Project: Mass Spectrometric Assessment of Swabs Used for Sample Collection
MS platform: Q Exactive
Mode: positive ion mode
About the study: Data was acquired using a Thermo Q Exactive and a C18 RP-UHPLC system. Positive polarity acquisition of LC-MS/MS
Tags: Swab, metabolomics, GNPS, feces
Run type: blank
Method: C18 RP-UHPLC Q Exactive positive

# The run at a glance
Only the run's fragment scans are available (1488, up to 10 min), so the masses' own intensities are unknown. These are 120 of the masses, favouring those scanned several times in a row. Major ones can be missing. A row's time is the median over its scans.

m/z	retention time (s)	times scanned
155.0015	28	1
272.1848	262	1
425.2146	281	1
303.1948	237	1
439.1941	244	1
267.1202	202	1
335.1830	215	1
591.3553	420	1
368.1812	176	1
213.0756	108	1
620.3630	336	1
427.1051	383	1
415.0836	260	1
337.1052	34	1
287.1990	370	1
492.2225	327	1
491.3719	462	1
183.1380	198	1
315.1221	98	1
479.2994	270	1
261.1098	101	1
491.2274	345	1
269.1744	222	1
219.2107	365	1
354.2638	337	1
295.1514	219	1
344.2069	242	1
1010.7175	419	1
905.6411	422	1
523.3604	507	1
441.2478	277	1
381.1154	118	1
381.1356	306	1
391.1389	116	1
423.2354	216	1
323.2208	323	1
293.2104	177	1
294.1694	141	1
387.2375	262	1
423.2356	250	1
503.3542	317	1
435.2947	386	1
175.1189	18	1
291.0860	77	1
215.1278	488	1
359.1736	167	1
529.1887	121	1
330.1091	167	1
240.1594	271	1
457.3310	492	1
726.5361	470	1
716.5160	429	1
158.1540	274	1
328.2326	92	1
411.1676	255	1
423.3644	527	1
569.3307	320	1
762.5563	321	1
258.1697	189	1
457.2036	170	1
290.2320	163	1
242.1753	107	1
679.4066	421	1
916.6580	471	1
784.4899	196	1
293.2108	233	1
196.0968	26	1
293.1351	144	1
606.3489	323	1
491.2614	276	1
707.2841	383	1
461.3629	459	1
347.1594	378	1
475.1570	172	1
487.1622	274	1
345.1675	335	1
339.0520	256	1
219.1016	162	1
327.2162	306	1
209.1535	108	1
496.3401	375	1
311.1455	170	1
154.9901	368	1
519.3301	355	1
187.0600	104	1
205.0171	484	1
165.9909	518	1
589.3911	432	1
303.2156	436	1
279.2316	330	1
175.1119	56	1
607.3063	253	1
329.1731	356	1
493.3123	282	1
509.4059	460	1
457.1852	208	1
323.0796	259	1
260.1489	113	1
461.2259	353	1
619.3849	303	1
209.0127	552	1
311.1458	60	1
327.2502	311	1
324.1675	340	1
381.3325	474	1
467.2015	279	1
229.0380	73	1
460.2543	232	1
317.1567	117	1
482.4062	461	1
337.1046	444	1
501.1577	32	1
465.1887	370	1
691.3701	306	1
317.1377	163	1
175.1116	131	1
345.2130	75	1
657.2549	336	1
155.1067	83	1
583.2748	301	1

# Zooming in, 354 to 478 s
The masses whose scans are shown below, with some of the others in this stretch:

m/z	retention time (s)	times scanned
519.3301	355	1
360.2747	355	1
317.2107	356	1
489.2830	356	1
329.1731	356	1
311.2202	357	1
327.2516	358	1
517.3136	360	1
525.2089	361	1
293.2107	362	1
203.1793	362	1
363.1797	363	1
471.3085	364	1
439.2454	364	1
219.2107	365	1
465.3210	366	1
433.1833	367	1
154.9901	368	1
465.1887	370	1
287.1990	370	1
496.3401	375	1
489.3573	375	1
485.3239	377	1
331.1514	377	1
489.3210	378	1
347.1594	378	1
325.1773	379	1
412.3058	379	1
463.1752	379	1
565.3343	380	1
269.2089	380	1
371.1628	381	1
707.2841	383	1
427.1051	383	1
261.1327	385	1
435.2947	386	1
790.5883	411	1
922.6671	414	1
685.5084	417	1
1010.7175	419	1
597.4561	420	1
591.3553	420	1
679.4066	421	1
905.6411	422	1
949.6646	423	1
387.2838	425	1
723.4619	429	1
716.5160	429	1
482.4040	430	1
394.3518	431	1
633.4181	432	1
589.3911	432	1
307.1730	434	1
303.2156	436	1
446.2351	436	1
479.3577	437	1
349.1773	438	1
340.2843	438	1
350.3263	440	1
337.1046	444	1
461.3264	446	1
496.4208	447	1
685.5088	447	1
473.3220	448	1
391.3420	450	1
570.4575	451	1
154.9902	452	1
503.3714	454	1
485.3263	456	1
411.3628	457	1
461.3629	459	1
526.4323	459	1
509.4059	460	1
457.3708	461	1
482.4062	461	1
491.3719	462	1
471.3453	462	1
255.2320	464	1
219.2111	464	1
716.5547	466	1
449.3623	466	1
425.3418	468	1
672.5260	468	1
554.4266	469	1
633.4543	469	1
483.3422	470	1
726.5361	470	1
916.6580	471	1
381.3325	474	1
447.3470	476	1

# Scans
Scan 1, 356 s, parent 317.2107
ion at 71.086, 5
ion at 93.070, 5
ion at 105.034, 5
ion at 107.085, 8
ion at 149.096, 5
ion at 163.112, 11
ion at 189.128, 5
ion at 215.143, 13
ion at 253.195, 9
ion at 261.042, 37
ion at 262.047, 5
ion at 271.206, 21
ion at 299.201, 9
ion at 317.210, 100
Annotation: Ion C20H29O3+, likely [M+H]+ of C20H28O3; structure open.
Annotated peaks: 317.210 C20H29O3+ precursor | 299.201 C20H27O2+ | 271.206 C19H27O+ | 253.195 C19H25+ | 215.143 C15H19O+ | 189.128 C13H17O+ | 163.112 C11H15O+ | 149.096 C10H13O+ | 107.085 C8H11+ | 105.034 C7H5O+ | 93.070 C7H9+ | 71.086 C5H11+
Structure candidates, most likely first: 7-oxo-13-epi-pimara-8,15-dien-18-oic acid, C=CC1(C)CCC2=C(C1)C(=O)CC1C(C)(C(=O)O)CCCC21C as [M+H]+ 6% | CC(C)C1(O)C=C2C(=O)CC3C(C)(C(=O)O)CCCC3(C)C2CC1 as [M+H-H2O]+ 4% | C=CC1(C)CCC2=C(CCC3C(C)(C(=O)O)CCCC23C)C1=O as [M+H]+ 4% | other 86%

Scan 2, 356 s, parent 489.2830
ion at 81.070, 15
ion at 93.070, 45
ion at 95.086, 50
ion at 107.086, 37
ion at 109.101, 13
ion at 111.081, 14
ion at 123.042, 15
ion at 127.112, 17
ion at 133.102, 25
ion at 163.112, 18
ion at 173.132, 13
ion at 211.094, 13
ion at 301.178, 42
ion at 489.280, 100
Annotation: Small ions: 173.132 C13H17+, 163.112 C11H15O+, 133.102 C10H13+, 127.112 C8H15O+, 109.101 C8H13+, 107.086 C8H11+, 95.086 C7H11+, 93.070 C7H9+, 81.070 C6H9+. No formula scored well. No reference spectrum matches.

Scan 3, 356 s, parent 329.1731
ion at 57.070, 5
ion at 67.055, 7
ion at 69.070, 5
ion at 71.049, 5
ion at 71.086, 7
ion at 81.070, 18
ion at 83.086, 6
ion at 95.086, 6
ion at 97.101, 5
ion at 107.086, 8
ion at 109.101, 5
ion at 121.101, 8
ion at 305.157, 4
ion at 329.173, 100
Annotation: Small ions: 121.101 C9H13+, 109.101 C8H13+, 107.086 C8H11+, 97.101 C7H13+, 95.086 C7H11+, 83.086 C6H11+, 81.070 C6H9+, 71.086 C5H11+, 71.049 C4H7O+, 69.070 C5H9+, 67.055 C5H7+, 57.070 C4H9+. Formula candidates: C20H25O4+, score 0.33. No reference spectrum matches.

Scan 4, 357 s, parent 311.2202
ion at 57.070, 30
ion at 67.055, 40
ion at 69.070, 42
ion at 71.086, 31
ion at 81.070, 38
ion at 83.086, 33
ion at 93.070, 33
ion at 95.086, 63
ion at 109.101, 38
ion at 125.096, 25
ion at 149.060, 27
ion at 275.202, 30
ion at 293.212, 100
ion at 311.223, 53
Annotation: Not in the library, but it fragments like FA 18:2;O offset by +13.9793 = +O -H2. That gives C18H30O4 ([M+H]+). The formula is firmer than the structure.
Annotated peaks: 311.223 C18H31O4+ precursor | 293.212 C18H29O3+ | 275.202 C18H27O2+ | 149.060 C9H9O2+ | 109.101 C8H13+ | 95.086 C7H11+ | 93.070 C7H9+ | 83.086 C6H11+ | 81.070 C6H9+ | 71.086 C5H11+ | 69.070 C5H9+ | 67.055 C5H7+ | 57.070 C4H9+

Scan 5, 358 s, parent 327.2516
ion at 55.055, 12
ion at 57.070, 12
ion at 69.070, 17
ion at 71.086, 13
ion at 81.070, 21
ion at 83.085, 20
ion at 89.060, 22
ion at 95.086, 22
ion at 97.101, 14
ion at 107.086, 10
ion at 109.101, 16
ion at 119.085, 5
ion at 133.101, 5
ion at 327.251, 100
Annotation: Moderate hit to Avocadyne Acetate, C#CCCCCCCCCCCCC(O)CC(O)COC(C)=O; C19H34O4 as [M+H]+. The formula is firmer than the structure. The spectrum does not place double bonds or branches. (Fatty Acyls).
Annotated peaks: 327.251 C19H35O4+ precursor | 133.101 C10H13+ | 119.085 C9H11+ | 109.101 C8H13+ | 107.086 C8H11+ | 97.101 C7H13+ | 95.086 C7H11+ | 83.085 C6H11+ | 81.070 C6H9+ | 69.070 C5H9+ | 57.070 C4H9+ | 55.055 C4H7+

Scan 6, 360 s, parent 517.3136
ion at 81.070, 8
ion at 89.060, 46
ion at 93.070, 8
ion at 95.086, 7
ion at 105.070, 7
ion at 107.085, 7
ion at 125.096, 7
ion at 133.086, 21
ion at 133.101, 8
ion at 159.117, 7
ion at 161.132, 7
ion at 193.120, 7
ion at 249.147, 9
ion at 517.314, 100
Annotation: Small ions: 159.117 C12H15+, 133.101 C10H13+, 133.086 C6H13O3+, 107.085 C8H11+, 105.070 C8H9+, 95.086 C7H11+, 93.070 C7H9+, 89.060 C4H9O2+, 81.070 C6H9+. Formula candidates: C28H46NaO7+, score 0.17. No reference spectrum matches.

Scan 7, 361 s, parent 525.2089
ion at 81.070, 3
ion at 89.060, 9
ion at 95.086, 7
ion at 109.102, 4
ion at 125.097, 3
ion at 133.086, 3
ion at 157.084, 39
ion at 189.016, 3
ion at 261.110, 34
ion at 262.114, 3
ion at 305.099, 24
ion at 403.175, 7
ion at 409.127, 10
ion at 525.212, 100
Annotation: Ion C27H34NaO9+, likely [M+Na]+ of C27H34O9; structure open. Likely class: Benzene and substituted derivatives.
Annotated peaks: 525.212 C27H34NaO9+ precursor | 409.127 C21H22NaO7+ | 403.175 C22H27O7+ | 305.099 C14H18NaO6+ | 261.110 C13H18NaO4+ | 189.016 C8H6NaO4+ | 157.084 C6H14NaO3+ | 133.086 C6H13O3+ | 109.102 C8H13+ | 95.086 C7H11+ | 89.060 C4H9O2+ | 81.070 C6H9+

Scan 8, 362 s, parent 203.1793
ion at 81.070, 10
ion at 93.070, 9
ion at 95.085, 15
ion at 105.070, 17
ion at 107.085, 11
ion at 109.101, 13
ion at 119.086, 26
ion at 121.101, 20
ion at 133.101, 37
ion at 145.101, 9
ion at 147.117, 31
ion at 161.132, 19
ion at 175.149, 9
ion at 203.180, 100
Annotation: The ion is C15H23+.
Annotated peaks: 203.180 C15H23+ precursor | 175.149 C13H19+ | 161.132 C12H17+ | 147.117 C11H15+ | 145.101 C11H13+ | 133.101 C10H13+ | 121.101 C9H13+ | 119.086 C9H11+ | 109.101 C8H13+ | 107.085 C8H11+ | 105.070 C8H9+ | 95.085 C7H11+ | 93.070 C7H9+ | 81.070 C6H9+

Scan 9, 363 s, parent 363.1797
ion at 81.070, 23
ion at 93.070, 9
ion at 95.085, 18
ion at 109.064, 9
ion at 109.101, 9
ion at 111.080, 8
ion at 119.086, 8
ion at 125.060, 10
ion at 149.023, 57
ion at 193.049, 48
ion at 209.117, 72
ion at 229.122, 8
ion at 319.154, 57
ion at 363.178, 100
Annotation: Formula candidates: C20H27O6+, score 0.86. The first would be C20H26O6 as [M+H]+. Under C20H27O6+: fragments: 319.154 C18H23O5+, 229.122 C15H17O2+, 209.117 C12H17O3+, 193.049 C10H9O4+, 149.023 C8H5O3+, 125.060 C7H9O2+, 119.086 C9H11+, 111.080 C7H11O+, 109.101 C8H13+, 109.064 C7H9O+, 95.085 C7H11+, 93.070 C7H9+, 81.070 C6H9+. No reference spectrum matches.

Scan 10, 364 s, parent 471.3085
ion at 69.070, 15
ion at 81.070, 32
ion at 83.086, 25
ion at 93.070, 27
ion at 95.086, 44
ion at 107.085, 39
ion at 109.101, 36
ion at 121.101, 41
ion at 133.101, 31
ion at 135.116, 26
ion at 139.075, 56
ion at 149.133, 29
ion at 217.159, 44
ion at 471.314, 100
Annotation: Small ions: 149.133 C11H17+, 135.116 C10H15+, 133.101 C10H13+, 121.101 C9H13+, 109.101 C8H13+, 107.085 C8H11+, 95.086 C7H11+, 93.070 C7H9+, 83.086 C6H11+, 81.070 C6H9+, 69.070 C5H9+. Formula candidates: C29H43O5+, score 0.37. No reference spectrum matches. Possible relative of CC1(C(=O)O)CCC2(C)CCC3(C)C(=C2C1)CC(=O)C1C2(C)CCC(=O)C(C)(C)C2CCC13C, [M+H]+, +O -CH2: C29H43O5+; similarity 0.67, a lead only.

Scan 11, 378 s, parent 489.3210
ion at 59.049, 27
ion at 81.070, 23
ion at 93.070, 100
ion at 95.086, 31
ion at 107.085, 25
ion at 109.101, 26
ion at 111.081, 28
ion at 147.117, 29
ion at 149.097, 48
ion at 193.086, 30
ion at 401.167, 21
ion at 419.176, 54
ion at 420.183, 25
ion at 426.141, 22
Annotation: Tentative composition C29H45O6+.
Annotated peaks: 193.086 C11H13O3+ | 149.097 C10H13O+ | 147.117 C11H15+ | 111.081 C7H11O+ | 109.101 C8H13+ | 107.085 C8H11+ | 95.086 C7H11+ | 93.070 C7H9+ | 81.070 C6H9+ | 59.049 C3H7O+

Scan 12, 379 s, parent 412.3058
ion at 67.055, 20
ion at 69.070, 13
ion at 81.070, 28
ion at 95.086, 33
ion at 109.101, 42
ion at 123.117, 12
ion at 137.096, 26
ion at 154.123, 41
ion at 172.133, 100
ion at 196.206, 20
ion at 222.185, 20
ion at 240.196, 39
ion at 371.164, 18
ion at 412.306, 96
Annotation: Formula only (level 4): C23H41NO5, [M+H]+.
Annotated peaks: 412.306 C23H42NO5+ precursor | 240.196 C14H26NO2+ | 222.185 C14H24NO+ | 196.206 C13H26N+ | 172.133 C9H18NO2+ | 154.123 C9H16NO+ | 137.096 C9H13O+ | 123.117 C9H15+ | 109.101 C8H13+ | 95.086 C7H11+ | 81.070 C6H9+ | 69.070 C5H9+ | 67.055 C5H7+

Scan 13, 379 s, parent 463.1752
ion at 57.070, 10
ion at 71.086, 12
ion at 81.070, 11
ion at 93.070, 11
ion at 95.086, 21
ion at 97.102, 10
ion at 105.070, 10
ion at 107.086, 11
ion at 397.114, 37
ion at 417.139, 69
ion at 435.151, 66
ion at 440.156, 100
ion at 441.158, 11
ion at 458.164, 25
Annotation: Small ions: 107.086 C8H11+, 105.070 C8H9+, 97.102 C7H13+, 95.086 C7H11+, 93.070 C7H9+, 81.070 C6H9+, 71.086 C5H11+, 57.070 C4H9+. No formula scored well. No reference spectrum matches.

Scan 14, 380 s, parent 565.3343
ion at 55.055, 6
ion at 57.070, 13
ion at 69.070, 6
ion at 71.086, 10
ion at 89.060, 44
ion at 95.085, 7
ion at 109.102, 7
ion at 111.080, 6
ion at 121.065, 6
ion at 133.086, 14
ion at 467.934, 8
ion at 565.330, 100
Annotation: Small ions: 133.086 C6H13O3+, 121.065 C8H9O+, 109.102 C8H13+, 95.085 C7H11+, 89.060 C4H9O2+, 71.086 C5H11+, 69.070 C5H9+, 57.070 C4H9+, 55.055 C4H7+. Formula candidates: C31H49O9+, score 0.12. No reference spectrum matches.

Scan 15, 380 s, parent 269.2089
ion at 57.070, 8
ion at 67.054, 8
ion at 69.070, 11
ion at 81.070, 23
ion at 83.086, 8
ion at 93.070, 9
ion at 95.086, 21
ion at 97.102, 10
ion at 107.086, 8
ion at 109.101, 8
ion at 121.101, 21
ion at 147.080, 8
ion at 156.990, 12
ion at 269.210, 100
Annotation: Small ions: 109.101 C8H13+, 69.070 C5H9+, 67.054 C5H7+, 57.070 C4H9+. No formula scored well. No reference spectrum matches.

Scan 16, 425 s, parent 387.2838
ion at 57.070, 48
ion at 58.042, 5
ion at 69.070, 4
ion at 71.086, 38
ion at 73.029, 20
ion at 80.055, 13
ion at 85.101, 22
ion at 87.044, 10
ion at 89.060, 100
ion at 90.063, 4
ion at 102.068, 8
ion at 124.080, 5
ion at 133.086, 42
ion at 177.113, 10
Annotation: Small ions: 133.086 C6H13O3+, 89.060 C4H9O2+, 87.044 C4H7O2+, 85.101 C6H13+, 73.029 C3H5O2+, 71.086 C5H11+, 57.070 C4H9+. Formula candidates: C20H39N2O5+, score 0.23. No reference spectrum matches.

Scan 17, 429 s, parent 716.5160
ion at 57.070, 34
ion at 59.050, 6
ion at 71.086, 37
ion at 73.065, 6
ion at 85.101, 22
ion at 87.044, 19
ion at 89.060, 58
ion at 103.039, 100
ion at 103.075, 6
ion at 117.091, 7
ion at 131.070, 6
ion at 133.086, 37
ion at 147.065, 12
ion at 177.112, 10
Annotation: Ion C35H74NO13+, likely [M+NH4]+ of C35H70O13; structure open.
Annotated peaks: 177.112 C8H17O4+ | 147.065 C6H11O4+ | 133.086 C6H13O3+ | 131.070 C6H11O3+ | 117.091 C6H13O2+ | 103.075 C5H11O2+ | 103.039 C4H7O3+ | 89.060 C4H9O2+ | 87.044 C4H7O2+ | 85.101 C6H13+ | 73.065 C4H9O+ | 71.086 C5H11+ | 59.050 C3H7O+ | 57.070 C4H9+
Structure candidates for C35H70O13 [M+NH4]+, most likely first: CCCCCCCCCCCCCOCCOCCOCCOCCOCCOCCOCCOCCOCCOCCOCC(=O)O 49% | other 51%

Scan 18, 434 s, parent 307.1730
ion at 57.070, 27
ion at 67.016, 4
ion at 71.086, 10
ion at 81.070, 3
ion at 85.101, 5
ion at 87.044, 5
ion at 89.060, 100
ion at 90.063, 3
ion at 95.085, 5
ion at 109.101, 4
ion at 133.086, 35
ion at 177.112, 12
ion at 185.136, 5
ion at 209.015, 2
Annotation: Small ions: 89.060 C4H9O2+, 71.086 C5H11+, 57.070 C4H9+. No formula scored well. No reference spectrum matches.

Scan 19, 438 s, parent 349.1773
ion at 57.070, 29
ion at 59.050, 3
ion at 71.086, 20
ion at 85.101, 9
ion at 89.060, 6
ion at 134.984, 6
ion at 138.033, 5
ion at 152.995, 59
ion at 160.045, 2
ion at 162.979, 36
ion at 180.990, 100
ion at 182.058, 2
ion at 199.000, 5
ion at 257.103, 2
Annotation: The ion is C16H30O6P+. Another ion of the same compound would help confirm this.
Annotated peaks: 180.990 C4H6O6P+ | 162.979 C4H4O5P+ | 152.995 C3H6O5P+ | 134.984 C3H4O4P+ | 89.060 C4H9O2+ | 85.101 C6H13+ | 71.086 C5H11+ | 57.070 C4H9+

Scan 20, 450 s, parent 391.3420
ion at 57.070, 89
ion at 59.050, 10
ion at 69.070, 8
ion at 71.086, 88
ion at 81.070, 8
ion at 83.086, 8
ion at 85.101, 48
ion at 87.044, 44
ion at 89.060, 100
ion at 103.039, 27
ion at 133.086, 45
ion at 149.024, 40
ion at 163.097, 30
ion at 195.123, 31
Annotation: The ion is C22H47O5+. Likely class: Organooxygen compounds.
Annotated peaks: 195.123 C8H19O5+ | 163.097 C7H15O4+ | 103.039 C4H7O3+ | 87.044 C4H7O2+ | 85.101 C6H13+ | 83.086 C6H11+ | 81.070 C6H9+ | 71.086 C5H11+ | 69.070 C5H9+ | 59.050 C3H7O+ | 57.070 C4H9+

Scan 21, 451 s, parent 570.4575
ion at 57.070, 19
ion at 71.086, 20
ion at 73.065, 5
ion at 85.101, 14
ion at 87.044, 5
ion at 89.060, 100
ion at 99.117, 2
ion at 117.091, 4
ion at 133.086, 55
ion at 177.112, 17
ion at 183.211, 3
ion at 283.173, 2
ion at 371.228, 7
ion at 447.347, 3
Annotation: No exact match. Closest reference: Polidocanol, CCCCCCCCCCCCOCCOCCOCCOCCOCCOCCOCCOCCOCCO ([M+NH4]+ 600.4681), shifted by -30.0106 (-CH2O). Ion C29H64NO9+, neutral C29H60O9. The link is tentative.
Annotated peaks: 183.211 C13H27+ | 177.112 C8H17O4+ | 133.086 C6H13O3+ | 117.091 C6H13O2+ | 99.117 C7H15+ | 89.060 C4H9O2+ | 87.044 C4H7O2+ | 85.101 C6H13+ | 73.065 C4H9O+ | 71.086 C5H11+ | 57.070 C4H9+

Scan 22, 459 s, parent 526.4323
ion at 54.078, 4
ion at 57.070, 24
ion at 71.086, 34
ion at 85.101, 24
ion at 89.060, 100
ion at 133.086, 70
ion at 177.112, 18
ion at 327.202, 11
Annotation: [M+NH4]+ of C27H56O8; probably CCCCCCCCCCCCCOCCOCCOCCOCCOCCOCCOCCO or a near isomer. Likely class: Organooxygen compounds.
Annotated peaks: 327.202 C14H31O8+ | 85.101 C6H13+ | 71.086 C5H11+ | 57.070 C4H9+

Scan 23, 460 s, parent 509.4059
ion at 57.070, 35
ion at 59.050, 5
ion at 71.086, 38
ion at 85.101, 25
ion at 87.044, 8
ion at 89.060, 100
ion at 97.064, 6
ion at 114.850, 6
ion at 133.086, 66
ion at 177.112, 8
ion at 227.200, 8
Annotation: Elutes with scan 22, and together they fit one molecule, C27H56O8, as [M+NH4]+ there and [M+H]+ here. The ion is then C27H57O8+.
Annotated peaks: 227.200 C14H27O2+ | 97.064 C6H9O+ | 87.044 C4H7O2+ | 85.101 C6H13+ | 71.086 C5H11+ | 59.050 C3H7O+ | 57.070 C4H9+

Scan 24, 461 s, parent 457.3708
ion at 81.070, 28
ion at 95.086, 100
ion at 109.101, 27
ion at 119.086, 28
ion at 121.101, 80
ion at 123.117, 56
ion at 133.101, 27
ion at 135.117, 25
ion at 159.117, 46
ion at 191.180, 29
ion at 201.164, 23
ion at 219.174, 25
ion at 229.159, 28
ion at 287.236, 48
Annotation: Formula candidates: C27H53O3S+, score 0.54. The first would be C27H52O3S as [M+H]+. Under C27H53O3S+: assigned ions: 219.174 C15H23O+, 201.164 C15H21+, 191.180 C14H23+, 159.117 C12H15+, 135.117 C10H15+, 133.101 C10H13+, 123.117 C9H15+, 121.101 C9H13+, 119.086 C9H11+, 109.101 C8H13+, 95.086 C7H11+, 81.070 C6H9+. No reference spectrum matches.

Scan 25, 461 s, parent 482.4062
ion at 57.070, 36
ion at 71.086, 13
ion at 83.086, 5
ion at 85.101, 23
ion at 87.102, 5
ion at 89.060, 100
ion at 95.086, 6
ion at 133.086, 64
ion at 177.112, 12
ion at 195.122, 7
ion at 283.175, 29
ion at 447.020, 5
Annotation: Ion C25H56NO7+, likely [M+NH4]+ of C25H52O7; structure open. Likely class: Organooxygen compounds.
Annotated peaks: 283.175 C12H27O7+ | 195.122 C8H19O5+ | 95.086 C7H11+ | 85.101 C6H13+ | 83.086 C6H11+ | 71.086 C5H11+ | 57.070 C4H9+

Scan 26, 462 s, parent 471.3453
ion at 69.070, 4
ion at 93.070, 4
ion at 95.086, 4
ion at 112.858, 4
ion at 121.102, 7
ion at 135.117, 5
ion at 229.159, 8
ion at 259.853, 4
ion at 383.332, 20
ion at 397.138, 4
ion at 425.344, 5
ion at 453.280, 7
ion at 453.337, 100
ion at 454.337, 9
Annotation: Level 4: C30H46O4 | [M+H]+.
Annotated peaks: 453.337 C30H45O3+ | 383.332 C27H43O+ | 229.159 C16H21O+ | 135.117 C10H15+ | 121.102 C9H13+ | 95.086 C7H11+ | 93.070 C7H9+ | 69.070 C5H9+

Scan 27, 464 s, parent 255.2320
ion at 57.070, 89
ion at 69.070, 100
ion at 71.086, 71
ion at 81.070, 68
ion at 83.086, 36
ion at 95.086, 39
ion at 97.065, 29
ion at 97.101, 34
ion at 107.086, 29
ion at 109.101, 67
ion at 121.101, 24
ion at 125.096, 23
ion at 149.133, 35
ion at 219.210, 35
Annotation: The ion is C16H31O2+. Likely class: Fatty Acyls.
Annotated peaks: 219.210 C16H27+ | 121.101 C9H13+ | 109.101 C8H13+ | 107.086 C8H11+ | 97.101 C7H13+ | 97.065 C6H9O+ | 95.086 C7H11+ | 83.086 C6H11+ | 81.070 C6H9+ | 71.086 C5H11+ | 69.070 C5H9+ | 57.070 C4H9+

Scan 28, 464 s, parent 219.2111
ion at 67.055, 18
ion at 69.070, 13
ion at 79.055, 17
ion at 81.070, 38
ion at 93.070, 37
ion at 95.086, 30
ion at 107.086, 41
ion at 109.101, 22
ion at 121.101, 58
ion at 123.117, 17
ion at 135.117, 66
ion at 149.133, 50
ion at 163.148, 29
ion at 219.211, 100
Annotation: The ion is C16H27+.
Annotated peaks: 219.211 C16H27+ precursor | 163.148 C12H19+ | 149.133 C11H17+ | 135.117 C10H15+ | 123.117 C9H15+ | 121.101 C9H13+ | 109.101 C8H13+ | 107.086 C8H11+ | 95.086 C7H11+ | 93.070 C7H9+ | 81.070 C6H9+ | 79.055 C6H7+ | 69.070 C5H9+ | 67.055 C5H7+

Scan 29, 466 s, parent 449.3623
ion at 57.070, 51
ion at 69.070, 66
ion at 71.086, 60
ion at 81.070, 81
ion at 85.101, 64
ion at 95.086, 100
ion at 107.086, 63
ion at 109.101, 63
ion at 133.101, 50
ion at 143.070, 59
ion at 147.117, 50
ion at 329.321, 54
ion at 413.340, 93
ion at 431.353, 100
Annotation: The ion is C28H49O4+.
Annotated peaks: 431.353 C28H47O3+ | 413.340 C28H45O2+ | 329.321 C24H41+ | 147.117 C11H15+ | 143.070 C7H11O3+ | 133.101 C10H13+ | 109.101 C8H13+ | 107.086 C8H11+ | 95.086 C7H11+ | 85.101 C6H13+ | 81.070 C6H9+ | 71.086 C5H11+ | 69.070 C5H9+ | 57.070 C4H9+

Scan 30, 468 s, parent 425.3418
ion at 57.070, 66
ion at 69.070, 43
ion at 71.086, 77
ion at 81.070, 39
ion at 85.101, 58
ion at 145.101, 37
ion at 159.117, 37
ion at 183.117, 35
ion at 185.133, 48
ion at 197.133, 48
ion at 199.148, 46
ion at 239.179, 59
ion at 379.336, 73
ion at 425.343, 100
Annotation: The ion is C29H45O2+.
Annotated peaks: 425.343 C29H45O2+ precursor | 379.336 C28H43+ | 239.179 C18H23+ | 199.148 C15H19+ | 197.133 C15H17+ | 185.133 C14H17+ | 183.117 C14H15+ | 159.117 C12H15+ | 145.101 C11H13+ | 85.101 C6H13+ | 81.070 C6H9+ | 71.086 C5H11+ | 69.070 C5H9+ | 57.070 C4H9+

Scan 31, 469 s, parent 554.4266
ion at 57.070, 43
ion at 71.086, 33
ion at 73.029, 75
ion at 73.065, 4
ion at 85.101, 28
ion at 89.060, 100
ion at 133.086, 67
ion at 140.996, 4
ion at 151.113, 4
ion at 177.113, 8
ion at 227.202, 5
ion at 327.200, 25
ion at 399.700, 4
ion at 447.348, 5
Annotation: Ion C28H60NO9+, likely [M+NH4]+ of C28H56O9; structure open.
Annotated peaks: 227.202 C14H27O2+ | 177.113 C8H17O4+ | 133.086 C6H13O3+ | 89.060 C4H9O2+ | 85.101 C6H13+ | 73.029 C3H5O2+ | 71.086 C5H11+ | 57.070 C4H9+
Structure candidates for C28H56O9 [M+NH4]+, most likely first: CCCCCCCCCCCCCC(=O)OCCOCCOCCOCCOCCOCCOCCO 25% | other 75%

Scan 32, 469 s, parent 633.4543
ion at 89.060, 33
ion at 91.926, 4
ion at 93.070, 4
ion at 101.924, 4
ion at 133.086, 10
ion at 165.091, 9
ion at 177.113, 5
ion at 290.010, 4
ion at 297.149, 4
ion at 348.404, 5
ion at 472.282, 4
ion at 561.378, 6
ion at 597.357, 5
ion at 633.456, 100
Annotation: [M+Na]+ of C32H66O10; a weak lead is CCCCCCCCCCCCCCOCCOCCOCCOCCOCCOCCOCCOCCOCCO or something close to it.
Annotated peaks: 633.456 C32H66NaO10+ precursor | 177.113 C8H17O4+ | 165.091 C10H13O2+ | 133.086 C6H13O3+ | 93.070 C7H9+ | 89.060 C4H9O2+

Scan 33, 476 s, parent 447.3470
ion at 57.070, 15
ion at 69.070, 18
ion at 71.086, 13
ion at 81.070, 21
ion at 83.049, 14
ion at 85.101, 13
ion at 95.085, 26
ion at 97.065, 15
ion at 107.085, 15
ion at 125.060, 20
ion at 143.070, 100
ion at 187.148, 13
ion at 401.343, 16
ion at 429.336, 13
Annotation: The ion is C28H47O4+.
Annotated peaks: 429.336 C28H45O3+ | 401.343 C27H45O2+ | 187.148 C14H19+ | 143.070 C7H11O3+ | 125.060 C7H9O2+ | 107.085 C8H11+ | 97.065 C6H9O+ | 95.085 C7H11+ | 85.101 C6H13+ | 83.049 C5H7O+ | 81.070 C6H9+ | 71.086 C5H11+ | 69.070 C5H9+ | 57.070 C4H9+

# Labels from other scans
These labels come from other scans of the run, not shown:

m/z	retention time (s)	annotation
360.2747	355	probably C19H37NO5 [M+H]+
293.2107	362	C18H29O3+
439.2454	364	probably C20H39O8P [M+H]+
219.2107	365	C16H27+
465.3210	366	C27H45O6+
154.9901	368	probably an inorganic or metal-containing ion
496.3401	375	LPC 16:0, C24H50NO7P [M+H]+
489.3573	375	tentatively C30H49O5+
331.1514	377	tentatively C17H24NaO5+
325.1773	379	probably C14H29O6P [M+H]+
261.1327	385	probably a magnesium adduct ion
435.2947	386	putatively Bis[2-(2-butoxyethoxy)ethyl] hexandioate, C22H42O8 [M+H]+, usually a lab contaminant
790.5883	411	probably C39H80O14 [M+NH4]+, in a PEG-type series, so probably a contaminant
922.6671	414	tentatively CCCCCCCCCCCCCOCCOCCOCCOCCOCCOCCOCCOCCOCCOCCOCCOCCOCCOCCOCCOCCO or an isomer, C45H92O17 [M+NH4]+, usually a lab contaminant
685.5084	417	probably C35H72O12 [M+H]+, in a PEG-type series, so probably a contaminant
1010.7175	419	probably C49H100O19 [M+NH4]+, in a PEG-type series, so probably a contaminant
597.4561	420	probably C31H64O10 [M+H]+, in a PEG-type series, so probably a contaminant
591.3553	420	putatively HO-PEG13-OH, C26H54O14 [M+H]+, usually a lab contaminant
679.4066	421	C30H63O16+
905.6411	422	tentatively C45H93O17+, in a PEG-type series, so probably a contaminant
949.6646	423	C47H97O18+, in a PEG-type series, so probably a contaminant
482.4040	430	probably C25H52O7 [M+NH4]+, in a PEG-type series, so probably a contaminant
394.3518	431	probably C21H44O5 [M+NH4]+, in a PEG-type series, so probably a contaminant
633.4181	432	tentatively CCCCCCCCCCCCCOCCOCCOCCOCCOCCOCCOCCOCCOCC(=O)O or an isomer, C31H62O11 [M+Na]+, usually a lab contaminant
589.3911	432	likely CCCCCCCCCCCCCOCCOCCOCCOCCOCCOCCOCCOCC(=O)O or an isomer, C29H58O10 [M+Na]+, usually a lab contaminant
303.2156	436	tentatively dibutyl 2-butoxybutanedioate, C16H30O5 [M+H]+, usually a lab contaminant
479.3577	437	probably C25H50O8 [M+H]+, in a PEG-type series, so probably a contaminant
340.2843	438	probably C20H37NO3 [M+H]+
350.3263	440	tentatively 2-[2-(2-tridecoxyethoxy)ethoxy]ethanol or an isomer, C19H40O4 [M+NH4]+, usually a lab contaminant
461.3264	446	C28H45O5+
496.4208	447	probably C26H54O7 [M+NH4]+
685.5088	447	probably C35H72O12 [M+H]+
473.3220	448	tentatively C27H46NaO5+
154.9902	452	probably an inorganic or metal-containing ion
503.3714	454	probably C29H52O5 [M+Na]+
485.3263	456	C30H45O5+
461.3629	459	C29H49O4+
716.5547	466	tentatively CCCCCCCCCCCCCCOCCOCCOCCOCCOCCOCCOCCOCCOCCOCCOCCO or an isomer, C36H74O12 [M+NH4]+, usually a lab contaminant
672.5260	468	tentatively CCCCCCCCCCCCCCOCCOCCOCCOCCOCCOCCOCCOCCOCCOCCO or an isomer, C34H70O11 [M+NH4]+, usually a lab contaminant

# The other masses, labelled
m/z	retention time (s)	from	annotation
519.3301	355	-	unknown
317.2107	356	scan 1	probably C20H28O3 [M+H]+
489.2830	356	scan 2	unknown
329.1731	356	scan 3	unknown
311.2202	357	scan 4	probably C18H30O4 [M+H]+
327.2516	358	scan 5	tentatively Avocadyne Acetate or an isomer, C19H34O4 [M+H]+
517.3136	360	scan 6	unknown
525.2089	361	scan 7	probably C27H34O9 [M+Na]+
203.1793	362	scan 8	C15H23+
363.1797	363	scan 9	unknown
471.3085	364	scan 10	unknown
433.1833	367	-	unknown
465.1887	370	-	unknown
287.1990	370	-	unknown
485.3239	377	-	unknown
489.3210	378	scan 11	tentatively C29H45O6+
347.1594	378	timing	probably [M+Na]+ of the molecule that gives 325.1773 (C14H29O6P)
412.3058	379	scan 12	probably C23H41NO5 [M+H]+
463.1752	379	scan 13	unknown
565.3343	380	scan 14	unknown
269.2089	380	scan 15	unknown
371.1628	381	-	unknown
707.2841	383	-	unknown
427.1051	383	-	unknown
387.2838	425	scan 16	unknown
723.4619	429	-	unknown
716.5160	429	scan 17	probably C35H70O13 [M+NH4]+
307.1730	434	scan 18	unknown
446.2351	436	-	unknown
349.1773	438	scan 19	probably C16H30O6P+
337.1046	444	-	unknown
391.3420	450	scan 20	C22H47O5+
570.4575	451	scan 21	probably C29H60O9 [M+NH4]+
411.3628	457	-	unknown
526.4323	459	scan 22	likely CCCCCCCCCCCCCOCCOCCOCCOCCOCCOCCOCCO or an isomer, C27H56O8 [M+NH4]+, usually a lab contaminant
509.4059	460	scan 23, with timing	probably [M+H]+ of the molecule that gives 526.4323 (likely CCCCCCCCCCCCCOCCOCCOCCOCCOCCOCCOCCO or an isomer), usually a lab contaminant
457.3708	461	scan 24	unknown
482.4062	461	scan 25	probably C25H52O7 [M+NH4]+
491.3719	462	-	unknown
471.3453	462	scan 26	probably C30H46O4 [M+H]+
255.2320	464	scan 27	C16H31O2+
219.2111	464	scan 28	C16H27+
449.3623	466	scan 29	C28H49O4+
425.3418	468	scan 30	C29H45O2+
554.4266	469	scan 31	probably C28H56O9 [M+NH4]+
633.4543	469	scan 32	tentatively CCCCCCCCCCCCCCOCCOCCOCCOCCOCCOCCOCCOCCOCCO or an isomer, C32H66O10 [M+Na]+, usually a lab contaminant
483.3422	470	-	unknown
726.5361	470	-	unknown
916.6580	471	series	likely a PEG-type polymer or detergent, one of a series 44.026 Da apart in neutral mass
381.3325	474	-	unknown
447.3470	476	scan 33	C28H47O4+

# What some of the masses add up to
- At 379 s, 2 masses probably come from one molecule, C14H29O6P: 325.1773 [M+H]+ and 347.1594 [M+Na]+.
- At 459 s, 2 masses probably come from one molecule, likely CCCCCCCCCCCCCOCCOCCOCCOCCOCCOCCOCCO or an isomer (C27H56O8), usually a lab contaminant: 526.4323 [M+NH4]+ and 509.4059 [M+H]+.